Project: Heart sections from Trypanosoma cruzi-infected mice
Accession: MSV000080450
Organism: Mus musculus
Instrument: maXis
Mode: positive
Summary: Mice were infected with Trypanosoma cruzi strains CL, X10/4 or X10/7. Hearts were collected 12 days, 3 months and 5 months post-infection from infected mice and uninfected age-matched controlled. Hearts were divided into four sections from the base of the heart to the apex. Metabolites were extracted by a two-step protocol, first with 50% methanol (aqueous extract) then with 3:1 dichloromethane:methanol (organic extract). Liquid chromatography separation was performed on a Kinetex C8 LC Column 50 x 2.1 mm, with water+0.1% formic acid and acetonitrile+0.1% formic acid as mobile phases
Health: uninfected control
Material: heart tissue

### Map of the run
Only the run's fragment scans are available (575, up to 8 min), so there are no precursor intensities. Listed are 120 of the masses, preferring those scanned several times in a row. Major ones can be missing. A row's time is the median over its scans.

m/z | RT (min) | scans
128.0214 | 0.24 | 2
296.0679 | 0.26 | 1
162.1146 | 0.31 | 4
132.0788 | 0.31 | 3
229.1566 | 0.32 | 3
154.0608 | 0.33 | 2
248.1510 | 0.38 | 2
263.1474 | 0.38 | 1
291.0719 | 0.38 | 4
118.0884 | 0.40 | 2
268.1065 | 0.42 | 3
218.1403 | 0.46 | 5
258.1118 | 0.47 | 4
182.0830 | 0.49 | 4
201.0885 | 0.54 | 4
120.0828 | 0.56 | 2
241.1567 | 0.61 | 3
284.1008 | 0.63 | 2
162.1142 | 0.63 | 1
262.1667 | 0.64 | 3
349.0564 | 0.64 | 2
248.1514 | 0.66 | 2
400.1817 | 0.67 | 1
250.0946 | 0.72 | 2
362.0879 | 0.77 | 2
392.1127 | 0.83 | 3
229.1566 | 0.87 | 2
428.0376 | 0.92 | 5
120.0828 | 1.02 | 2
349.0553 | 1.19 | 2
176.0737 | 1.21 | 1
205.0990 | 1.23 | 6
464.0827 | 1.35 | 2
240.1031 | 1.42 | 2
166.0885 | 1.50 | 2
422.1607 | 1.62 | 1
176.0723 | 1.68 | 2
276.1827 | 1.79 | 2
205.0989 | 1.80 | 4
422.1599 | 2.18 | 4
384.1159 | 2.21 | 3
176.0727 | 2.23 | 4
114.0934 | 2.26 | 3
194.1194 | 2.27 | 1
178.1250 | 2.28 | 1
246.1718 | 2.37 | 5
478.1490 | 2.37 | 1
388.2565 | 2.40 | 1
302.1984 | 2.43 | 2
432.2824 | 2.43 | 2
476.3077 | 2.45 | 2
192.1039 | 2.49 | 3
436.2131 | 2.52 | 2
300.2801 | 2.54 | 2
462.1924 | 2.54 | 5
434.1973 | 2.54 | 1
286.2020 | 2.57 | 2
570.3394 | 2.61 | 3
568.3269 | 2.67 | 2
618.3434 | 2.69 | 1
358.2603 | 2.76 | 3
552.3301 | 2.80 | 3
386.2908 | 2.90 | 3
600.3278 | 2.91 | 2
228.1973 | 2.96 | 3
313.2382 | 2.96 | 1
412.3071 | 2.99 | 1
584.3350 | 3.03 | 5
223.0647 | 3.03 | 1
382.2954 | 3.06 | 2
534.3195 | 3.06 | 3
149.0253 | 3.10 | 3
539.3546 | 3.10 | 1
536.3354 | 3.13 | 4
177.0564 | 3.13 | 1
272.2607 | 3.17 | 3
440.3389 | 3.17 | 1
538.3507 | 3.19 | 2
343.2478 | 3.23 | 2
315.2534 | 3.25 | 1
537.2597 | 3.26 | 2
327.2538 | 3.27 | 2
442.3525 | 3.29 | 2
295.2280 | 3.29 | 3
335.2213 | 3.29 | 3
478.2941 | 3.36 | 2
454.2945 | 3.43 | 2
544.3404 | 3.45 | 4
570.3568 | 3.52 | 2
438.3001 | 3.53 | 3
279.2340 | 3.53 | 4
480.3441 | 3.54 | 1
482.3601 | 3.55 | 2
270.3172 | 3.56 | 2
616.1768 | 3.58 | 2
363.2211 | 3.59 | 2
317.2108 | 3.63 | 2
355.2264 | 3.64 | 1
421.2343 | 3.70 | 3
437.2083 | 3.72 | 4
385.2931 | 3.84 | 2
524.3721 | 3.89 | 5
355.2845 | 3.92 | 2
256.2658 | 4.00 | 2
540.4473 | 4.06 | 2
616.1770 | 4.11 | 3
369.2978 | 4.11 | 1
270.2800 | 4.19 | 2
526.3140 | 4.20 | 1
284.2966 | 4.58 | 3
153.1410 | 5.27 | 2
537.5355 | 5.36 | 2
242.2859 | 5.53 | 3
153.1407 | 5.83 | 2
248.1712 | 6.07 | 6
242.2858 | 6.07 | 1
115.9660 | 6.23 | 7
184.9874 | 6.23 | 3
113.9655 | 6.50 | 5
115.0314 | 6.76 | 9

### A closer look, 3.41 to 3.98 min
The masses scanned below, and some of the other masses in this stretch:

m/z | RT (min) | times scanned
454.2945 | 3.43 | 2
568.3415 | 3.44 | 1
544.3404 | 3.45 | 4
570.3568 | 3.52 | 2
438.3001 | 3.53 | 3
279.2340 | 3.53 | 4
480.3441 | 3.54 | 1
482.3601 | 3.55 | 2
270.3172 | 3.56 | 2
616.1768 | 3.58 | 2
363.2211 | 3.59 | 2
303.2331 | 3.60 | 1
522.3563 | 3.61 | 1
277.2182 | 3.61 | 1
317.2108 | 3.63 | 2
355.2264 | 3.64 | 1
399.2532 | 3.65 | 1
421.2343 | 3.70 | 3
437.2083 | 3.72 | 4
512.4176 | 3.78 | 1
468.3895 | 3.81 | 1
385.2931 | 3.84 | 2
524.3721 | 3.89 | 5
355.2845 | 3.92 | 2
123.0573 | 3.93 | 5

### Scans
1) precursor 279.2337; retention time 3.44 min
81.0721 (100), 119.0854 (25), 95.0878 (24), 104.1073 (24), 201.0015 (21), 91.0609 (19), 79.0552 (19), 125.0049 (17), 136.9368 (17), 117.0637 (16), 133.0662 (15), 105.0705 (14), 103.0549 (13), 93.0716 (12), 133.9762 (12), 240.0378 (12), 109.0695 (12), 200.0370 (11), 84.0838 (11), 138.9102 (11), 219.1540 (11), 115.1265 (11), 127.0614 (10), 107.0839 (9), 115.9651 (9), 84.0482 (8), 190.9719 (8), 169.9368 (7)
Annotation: The ion is C18H31O2+. This scan alone may not settle the call. Some main peaks are unassigned, so the spectrum may be mixed.

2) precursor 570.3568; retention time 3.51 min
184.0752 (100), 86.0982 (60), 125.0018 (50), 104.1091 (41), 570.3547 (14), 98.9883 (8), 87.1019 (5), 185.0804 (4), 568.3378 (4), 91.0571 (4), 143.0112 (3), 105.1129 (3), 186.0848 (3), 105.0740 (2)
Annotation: The ion is C30H53NO7P+. Class: Glycerophospholipids.

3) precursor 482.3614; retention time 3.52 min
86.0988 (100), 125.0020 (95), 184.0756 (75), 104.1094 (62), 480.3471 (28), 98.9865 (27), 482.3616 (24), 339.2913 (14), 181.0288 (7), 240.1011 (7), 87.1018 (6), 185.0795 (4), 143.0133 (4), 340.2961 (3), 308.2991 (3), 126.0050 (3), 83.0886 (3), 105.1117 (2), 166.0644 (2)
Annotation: Likely the lipid LPC O-16:0 (C24H52NO6P, [M+H]+).

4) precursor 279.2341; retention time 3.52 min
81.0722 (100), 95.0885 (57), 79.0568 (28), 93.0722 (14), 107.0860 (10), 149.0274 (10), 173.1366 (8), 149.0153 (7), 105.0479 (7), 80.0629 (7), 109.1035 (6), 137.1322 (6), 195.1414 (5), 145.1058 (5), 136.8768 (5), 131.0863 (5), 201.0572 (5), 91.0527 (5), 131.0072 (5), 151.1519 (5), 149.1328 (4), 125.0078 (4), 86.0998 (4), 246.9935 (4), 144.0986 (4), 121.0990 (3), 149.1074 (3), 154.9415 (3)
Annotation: The ion is C18H31O2+. This scan alone may not settle the call. Some main peaks are unassigned, so the spectrum may be mixed.

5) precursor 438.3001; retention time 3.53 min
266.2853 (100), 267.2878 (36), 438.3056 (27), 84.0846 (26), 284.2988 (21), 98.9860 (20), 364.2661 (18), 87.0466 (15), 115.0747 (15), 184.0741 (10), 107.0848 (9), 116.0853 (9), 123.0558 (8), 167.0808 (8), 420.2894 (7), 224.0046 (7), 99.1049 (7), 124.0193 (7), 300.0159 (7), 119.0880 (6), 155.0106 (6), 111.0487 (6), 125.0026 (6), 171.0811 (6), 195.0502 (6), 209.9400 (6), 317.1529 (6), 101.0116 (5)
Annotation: Likely formula C21H44NO6P ([M+H]+, ion C21H45NO6P+). Class: Glycerophospholipids.
Fragment ions:
- m/z 420.2894 C21H43NO5P+ (H2O lost)
- m/z 266.2853 C18H36N+ (C3H9O6P lost)
- m/z 171.0811 C12H11O+
- m/z 155.0106 C3H8O5P+
- m/z 115.0747 C6H11O2+
- m/z 107.0848 C8H11+

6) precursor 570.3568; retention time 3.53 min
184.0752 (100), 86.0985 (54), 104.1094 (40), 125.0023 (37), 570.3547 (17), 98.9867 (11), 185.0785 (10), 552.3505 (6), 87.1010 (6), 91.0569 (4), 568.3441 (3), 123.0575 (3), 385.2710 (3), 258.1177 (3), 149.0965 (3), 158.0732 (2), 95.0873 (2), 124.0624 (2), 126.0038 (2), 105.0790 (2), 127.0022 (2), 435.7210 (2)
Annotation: The ion is C30H53NO7P+. Class: Glycerophospholipids.
Fragment ions:
- m/z 570.3547 precursor
- m/z 552.3505 C30H51NO6P+ (H2O lost)

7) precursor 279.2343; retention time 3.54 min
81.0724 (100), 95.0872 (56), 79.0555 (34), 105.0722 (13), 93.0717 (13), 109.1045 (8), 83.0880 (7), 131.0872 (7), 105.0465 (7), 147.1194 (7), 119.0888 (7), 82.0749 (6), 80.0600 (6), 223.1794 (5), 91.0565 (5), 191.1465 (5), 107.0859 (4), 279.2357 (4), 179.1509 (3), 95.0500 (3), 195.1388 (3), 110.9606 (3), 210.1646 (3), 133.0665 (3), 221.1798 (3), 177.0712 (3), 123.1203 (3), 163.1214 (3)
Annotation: The ion is C18H31O2+. This scan alone may not settle the call. Some main peaks are unassigned, so the spectrum may be mixed.

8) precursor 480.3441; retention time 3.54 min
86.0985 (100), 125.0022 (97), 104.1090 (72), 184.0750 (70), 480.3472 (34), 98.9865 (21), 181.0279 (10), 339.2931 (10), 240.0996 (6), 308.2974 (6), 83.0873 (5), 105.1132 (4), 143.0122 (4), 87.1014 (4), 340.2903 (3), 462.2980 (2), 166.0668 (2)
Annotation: Likely formula C24H50NO6P ([M+H]+, ion C24H51NO6P+).

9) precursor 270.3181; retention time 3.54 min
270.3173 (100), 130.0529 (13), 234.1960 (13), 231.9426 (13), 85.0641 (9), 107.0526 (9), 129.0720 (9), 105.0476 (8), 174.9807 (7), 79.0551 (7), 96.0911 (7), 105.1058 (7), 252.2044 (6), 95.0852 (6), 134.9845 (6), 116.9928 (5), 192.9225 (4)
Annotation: Ion formula probably C18H40N+. This scan alone may not settle the call.

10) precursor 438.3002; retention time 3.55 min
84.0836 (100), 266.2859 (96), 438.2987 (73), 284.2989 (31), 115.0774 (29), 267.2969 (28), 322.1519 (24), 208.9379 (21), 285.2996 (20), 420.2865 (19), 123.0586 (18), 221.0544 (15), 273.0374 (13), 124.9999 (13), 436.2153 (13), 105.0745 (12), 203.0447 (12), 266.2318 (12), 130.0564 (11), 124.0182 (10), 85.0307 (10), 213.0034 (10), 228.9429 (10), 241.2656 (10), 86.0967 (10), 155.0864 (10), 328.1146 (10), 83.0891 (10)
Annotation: The ion is C21H45NO6P+. This scan alone may not settle the call.

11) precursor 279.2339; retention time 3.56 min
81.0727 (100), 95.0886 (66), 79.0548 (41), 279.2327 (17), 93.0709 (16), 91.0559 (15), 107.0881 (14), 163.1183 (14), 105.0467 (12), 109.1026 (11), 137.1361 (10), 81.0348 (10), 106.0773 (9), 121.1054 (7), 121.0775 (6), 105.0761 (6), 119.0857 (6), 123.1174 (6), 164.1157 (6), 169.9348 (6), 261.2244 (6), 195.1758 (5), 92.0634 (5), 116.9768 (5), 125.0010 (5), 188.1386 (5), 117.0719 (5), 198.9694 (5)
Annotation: The ion is C18H31O2+. This scan alone may not settle the call. Some main peaks are unassigned, so the spectrum may be mixed.

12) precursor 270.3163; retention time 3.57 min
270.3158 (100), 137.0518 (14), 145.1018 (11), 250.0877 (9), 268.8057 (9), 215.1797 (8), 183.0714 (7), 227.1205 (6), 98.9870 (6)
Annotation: Ion formula probably C18H40N+.

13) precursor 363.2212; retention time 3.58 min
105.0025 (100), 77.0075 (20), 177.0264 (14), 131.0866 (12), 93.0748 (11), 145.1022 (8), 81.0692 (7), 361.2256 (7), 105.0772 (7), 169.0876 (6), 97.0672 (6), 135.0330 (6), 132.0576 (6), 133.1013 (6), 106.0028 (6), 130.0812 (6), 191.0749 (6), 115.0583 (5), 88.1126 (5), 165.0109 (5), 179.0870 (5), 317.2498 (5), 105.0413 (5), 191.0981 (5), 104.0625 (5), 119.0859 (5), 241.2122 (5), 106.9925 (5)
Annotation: Ion formula probably C18H35O5S+. This scan alone may not settle the call. Some main peaks are unassigned, so the spectrum may be mixed.

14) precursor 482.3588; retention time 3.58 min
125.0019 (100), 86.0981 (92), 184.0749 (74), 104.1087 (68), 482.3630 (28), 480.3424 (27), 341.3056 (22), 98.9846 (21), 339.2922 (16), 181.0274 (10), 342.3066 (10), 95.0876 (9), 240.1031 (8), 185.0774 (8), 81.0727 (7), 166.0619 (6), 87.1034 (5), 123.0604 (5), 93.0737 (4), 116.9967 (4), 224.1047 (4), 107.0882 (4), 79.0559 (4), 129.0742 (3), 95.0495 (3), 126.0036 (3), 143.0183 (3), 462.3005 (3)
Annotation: Likely the lipid LPC O-16:0 (C24H52NO6P, [M+H]+).
Fragment ions:
- m/z 482.3630 precursor
- m/z 341.3056 C21H41O3+
- m/z 339.2922 C21H39O3+
- m/z 166.0619 C5H13NO3P+
- m/z 104.1087 C5H14NO+
- m/z 98.9846 H4O4P+
- m/z 86.0981 C5H12N+

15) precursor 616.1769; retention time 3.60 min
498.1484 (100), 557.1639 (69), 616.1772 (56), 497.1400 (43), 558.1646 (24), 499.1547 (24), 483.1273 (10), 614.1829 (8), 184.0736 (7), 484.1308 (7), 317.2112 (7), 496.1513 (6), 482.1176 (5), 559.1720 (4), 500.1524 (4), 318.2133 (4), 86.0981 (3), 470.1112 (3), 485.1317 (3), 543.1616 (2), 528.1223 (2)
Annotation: Formula candidates: C28H30N3O13+, score 0.20. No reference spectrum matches.

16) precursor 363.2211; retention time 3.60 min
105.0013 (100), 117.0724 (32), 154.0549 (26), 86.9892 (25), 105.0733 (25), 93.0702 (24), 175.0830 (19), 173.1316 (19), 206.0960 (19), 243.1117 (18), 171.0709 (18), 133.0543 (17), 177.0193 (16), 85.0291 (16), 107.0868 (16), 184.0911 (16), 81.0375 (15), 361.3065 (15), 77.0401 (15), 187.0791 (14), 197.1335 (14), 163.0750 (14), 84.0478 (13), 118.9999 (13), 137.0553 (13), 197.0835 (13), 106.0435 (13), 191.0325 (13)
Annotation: Likely formula C18H34O5S ([M+H]+, ion C18H35O5S+). This scan alone may not settle the call.
Fragment ions:
- m/z 197.1335 C15H17+
- m/z 197.0835 C7H17O4S+ (C11H18O lost)
- m/z 187.0791 C9H15O2S+ (C9H20O3 lost)
- m/z 173.1316 C13H17+
- m/z 163.0750 C10H11O2+
- m/z 117.0724 C6H13S+
- m/z 107.0868 C8H11+
- m/z 105.0733 C5H13S+
- m/z 105.0013 C3H5O2S+
- m/z 93.0702 C7H9+
- m/z 86.9892 C3H3OS+
- m/z 85.0291 C4H5O2+
- m/z 77.0401 C6H5+

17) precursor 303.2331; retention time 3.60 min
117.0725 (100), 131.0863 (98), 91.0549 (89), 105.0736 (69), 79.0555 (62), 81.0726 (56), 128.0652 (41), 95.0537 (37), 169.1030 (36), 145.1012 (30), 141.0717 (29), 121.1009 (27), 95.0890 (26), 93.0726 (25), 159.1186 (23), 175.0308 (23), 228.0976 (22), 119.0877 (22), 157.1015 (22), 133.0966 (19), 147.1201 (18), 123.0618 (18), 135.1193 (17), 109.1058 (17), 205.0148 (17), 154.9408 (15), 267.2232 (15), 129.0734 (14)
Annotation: The ion is C20H31O2+. Some main peaks are unassigned, so the spectrum may be mixed.

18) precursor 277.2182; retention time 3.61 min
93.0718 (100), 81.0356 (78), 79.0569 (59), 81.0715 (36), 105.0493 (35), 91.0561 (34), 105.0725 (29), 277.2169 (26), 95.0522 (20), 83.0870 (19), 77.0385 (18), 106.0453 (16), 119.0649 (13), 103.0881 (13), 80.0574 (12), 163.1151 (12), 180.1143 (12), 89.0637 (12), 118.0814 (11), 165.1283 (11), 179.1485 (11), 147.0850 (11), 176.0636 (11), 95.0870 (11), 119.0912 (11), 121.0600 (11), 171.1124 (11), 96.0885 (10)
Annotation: Ion formula probably C18H29O2+. This scan alone may not settle the call. Some main peaks are unassigned, so the spectrum may be mixed.

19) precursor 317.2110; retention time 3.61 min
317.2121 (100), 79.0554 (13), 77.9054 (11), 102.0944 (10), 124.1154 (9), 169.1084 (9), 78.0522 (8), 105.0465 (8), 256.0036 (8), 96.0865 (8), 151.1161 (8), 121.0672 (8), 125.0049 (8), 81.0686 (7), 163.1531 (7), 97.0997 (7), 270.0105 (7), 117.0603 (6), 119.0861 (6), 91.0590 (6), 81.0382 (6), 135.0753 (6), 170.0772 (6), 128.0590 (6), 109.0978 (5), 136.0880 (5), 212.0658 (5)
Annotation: Ion formula probably C20H29O3+.

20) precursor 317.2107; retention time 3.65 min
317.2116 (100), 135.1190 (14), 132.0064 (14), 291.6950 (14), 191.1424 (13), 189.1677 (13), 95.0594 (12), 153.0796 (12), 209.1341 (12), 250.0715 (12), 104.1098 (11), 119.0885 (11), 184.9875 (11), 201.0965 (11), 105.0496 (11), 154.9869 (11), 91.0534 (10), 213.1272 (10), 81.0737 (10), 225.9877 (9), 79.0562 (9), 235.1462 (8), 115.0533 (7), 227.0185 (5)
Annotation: Ion formula probably C20H29O3+. This scan alone may not settle the call. Some main peaks are unassigned, so the spectrum may be mixed.

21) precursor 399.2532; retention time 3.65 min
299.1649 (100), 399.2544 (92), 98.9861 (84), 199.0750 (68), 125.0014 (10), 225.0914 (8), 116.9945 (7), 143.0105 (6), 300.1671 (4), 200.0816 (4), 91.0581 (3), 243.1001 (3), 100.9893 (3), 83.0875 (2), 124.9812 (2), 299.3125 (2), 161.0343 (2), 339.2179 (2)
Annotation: Tentatively Tri(butoxyethyl)phosphate, CCCCOCCOP(=O)(OCCOCCCC)OCCOCCCC (C18H39O7P, [M+H]+).

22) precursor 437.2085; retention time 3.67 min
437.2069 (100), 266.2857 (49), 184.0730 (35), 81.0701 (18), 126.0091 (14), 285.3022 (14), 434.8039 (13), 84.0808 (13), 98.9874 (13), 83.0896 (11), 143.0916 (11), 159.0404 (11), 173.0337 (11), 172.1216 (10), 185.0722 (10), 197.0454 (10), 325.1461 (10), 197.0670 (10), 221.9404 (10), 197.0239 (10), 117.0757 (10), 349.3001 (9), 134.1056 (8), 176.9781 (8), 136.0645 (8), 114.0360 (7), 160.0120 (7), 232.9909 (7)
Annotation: Comes out with scan 21, and the two masses fit one molecule, C18H39O7P, as [M+H]+ there and [M+K]+ here. Going by this scan only: Fragments with one fitting formula: 143.0916 C5H11N4O+, 84.0808 C5H10N+, 81.0701 C6H9+. Commonly read as 84.0808 (lysine or pipecolate immonium), though other structures fit. No confident formula. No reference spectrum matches.

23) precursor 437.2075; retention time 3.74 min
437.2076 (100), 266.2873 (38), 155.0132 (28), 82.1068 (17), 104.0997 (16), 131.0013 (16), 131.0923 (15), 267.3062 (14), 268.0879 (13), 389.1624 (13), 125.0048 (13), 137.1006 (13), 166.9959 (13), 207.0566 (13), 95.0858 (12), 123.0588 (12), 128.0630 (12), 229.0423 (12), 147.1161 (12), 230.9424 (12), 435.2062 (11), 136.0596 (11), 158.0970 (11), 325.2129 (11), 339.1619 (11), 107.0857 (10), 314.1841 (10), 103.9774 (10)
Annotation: Elutes with scan 21, and together they fit one molecule, C18H39O7P, as [M+H]+ there and [M+K]+ here. Without that clue: Fragments with one fitting formula: 158.0970 C11H12N+, 95.0858 C7H11+. No confident formula. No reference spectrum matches.

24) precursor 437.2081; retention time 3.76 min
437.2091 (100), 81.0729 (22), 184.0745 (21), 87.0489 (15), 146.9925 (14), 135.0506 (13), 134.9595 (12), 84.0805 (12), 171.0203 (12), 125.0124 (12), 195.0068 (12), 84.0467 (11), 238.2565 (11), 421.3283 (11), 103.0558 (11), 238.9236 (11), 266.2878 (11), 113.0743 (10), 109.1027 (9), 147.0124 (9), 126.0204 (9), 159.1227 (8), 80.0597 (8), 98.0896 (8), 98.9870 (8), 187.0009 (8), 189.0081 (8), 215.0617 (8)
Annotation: Appears at about the same time as scan 21, and the two masses fit one molecule, C18H39O7P, as [M+H]+ there and [M+K]+ here. Going by this scan only: Fragments with one fitting formula: 109.1027 C8H13+, 84.0805 C5H10N+. Commonly read as 84.0805 (lysine or pipecolate immonium), though other structures fit. No confident formula. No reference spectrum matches.

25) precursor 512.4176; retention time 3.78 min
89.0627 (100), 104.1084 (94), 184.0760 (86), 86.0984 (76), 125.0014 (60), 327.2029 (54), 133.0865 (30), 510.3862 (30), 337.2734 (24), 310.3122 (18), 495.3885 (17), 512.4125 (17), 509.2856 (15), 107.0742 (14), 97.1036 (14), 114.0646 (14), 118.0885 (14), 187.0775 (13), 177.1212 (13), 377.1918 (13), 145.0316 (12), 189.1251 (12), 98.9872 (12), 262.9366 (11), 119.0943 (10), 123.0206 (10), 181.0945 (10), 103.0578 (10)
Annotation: Mass differences fit NH3 to 495.3885. Fragments with one fitting formula: 104.1084 C5H14NO+. Commonly read as 104.1084 (choline), though other structures fit. No confident formula. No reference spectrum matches.

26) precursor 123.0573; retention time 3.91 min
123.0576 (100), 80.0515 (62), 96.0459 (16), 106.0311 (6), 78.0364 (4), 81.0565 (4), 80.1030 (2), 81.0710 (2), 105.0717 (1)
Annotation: Mass differences fit NH3 to 106.0311, HCN to 96.0459, HNCO to 80.0515. Fragments with one fitting formula: 96.0459 C5H6NO+. No confident formula. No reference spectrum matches.

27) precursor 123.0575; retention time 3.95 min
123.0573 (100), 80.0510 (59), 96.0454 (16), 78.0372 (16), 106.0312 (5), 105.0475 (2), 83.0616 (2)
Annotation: Mass differences fit HCN to 96.0454, HNCO to 80.0510, CH3NO to 78.0372. Fragments with one fitting formula: 80.0510 C5H6N+. No confident formula. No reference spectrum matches.

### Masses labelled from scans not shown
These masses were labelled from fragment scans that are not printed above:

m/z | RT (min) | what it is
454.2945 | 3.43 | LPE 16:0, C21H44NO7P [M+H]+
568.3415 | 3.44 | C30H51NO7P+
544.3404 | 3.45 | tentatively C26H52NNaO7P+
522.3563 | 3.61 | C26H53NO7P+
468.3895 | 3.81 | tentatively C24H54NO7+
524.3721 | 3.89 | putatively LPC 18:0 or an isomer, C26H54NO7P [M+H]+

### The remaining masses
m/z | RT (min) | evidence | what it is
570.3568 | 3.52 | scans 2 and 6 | C30H53NO7P+
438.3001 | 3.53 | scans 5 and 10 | probably C21H44NO6P [M+H]+
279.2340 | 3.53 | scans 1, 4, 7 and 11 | probably C18H31O2+ (the spectrum may be mixed)
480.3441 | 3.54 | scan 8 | probably C24H50NO6P [M+H]+
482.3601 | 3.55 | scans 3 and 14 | likely LPC O-16:0, C24H52NO6P [M+H]+
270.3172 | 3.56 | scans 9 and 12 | tentatively C18H40N+
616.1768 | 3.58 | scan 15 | not assigned
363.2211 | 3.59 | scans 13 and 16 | probably C18H34O5S [M+H]+
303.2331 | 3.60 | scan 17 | probably C20H31O2+ (the spectrum may be mixed)
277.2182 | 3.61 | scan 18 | tentatively C18H29O2+ (the spectrum may be mixed)
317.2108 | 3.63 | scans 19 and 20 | tentatively C20H29O3+
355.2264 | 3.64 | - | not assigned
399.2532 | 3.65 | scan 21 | tentatively Tri(butoxyethyl)phosphate, C18H39O7P [M+H]+, usually a lab contaminant
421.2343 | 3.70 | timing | probably [M+Na]+ of the molecule that gives 399.2532 (tentatively Tri(butoxyethyl)phosphate), usually a lab contaminant
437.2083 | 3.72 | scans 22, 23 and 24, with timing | probably [M+K]+ of the molecule that gives 399.2532 (tentatively Tri(butoxyethyl)phosphate), usually a lab contaminant
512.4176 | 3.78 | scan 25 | not assigned
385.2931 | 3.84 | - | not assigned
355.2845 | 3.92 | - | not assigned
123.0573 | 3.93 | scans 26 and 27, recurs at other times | not assigned (perhaps background, or a peak's tail)

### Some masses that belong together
- At 3.65 min, 3 masses probably come from one molecule, tentatively Tri(butoxyethyl)phosphate (C18H39O7P), usually a lab contaminant: 399.2532 [M+H]+, 421.2343 [M+Na]+ and 437.2083 [M+K]+.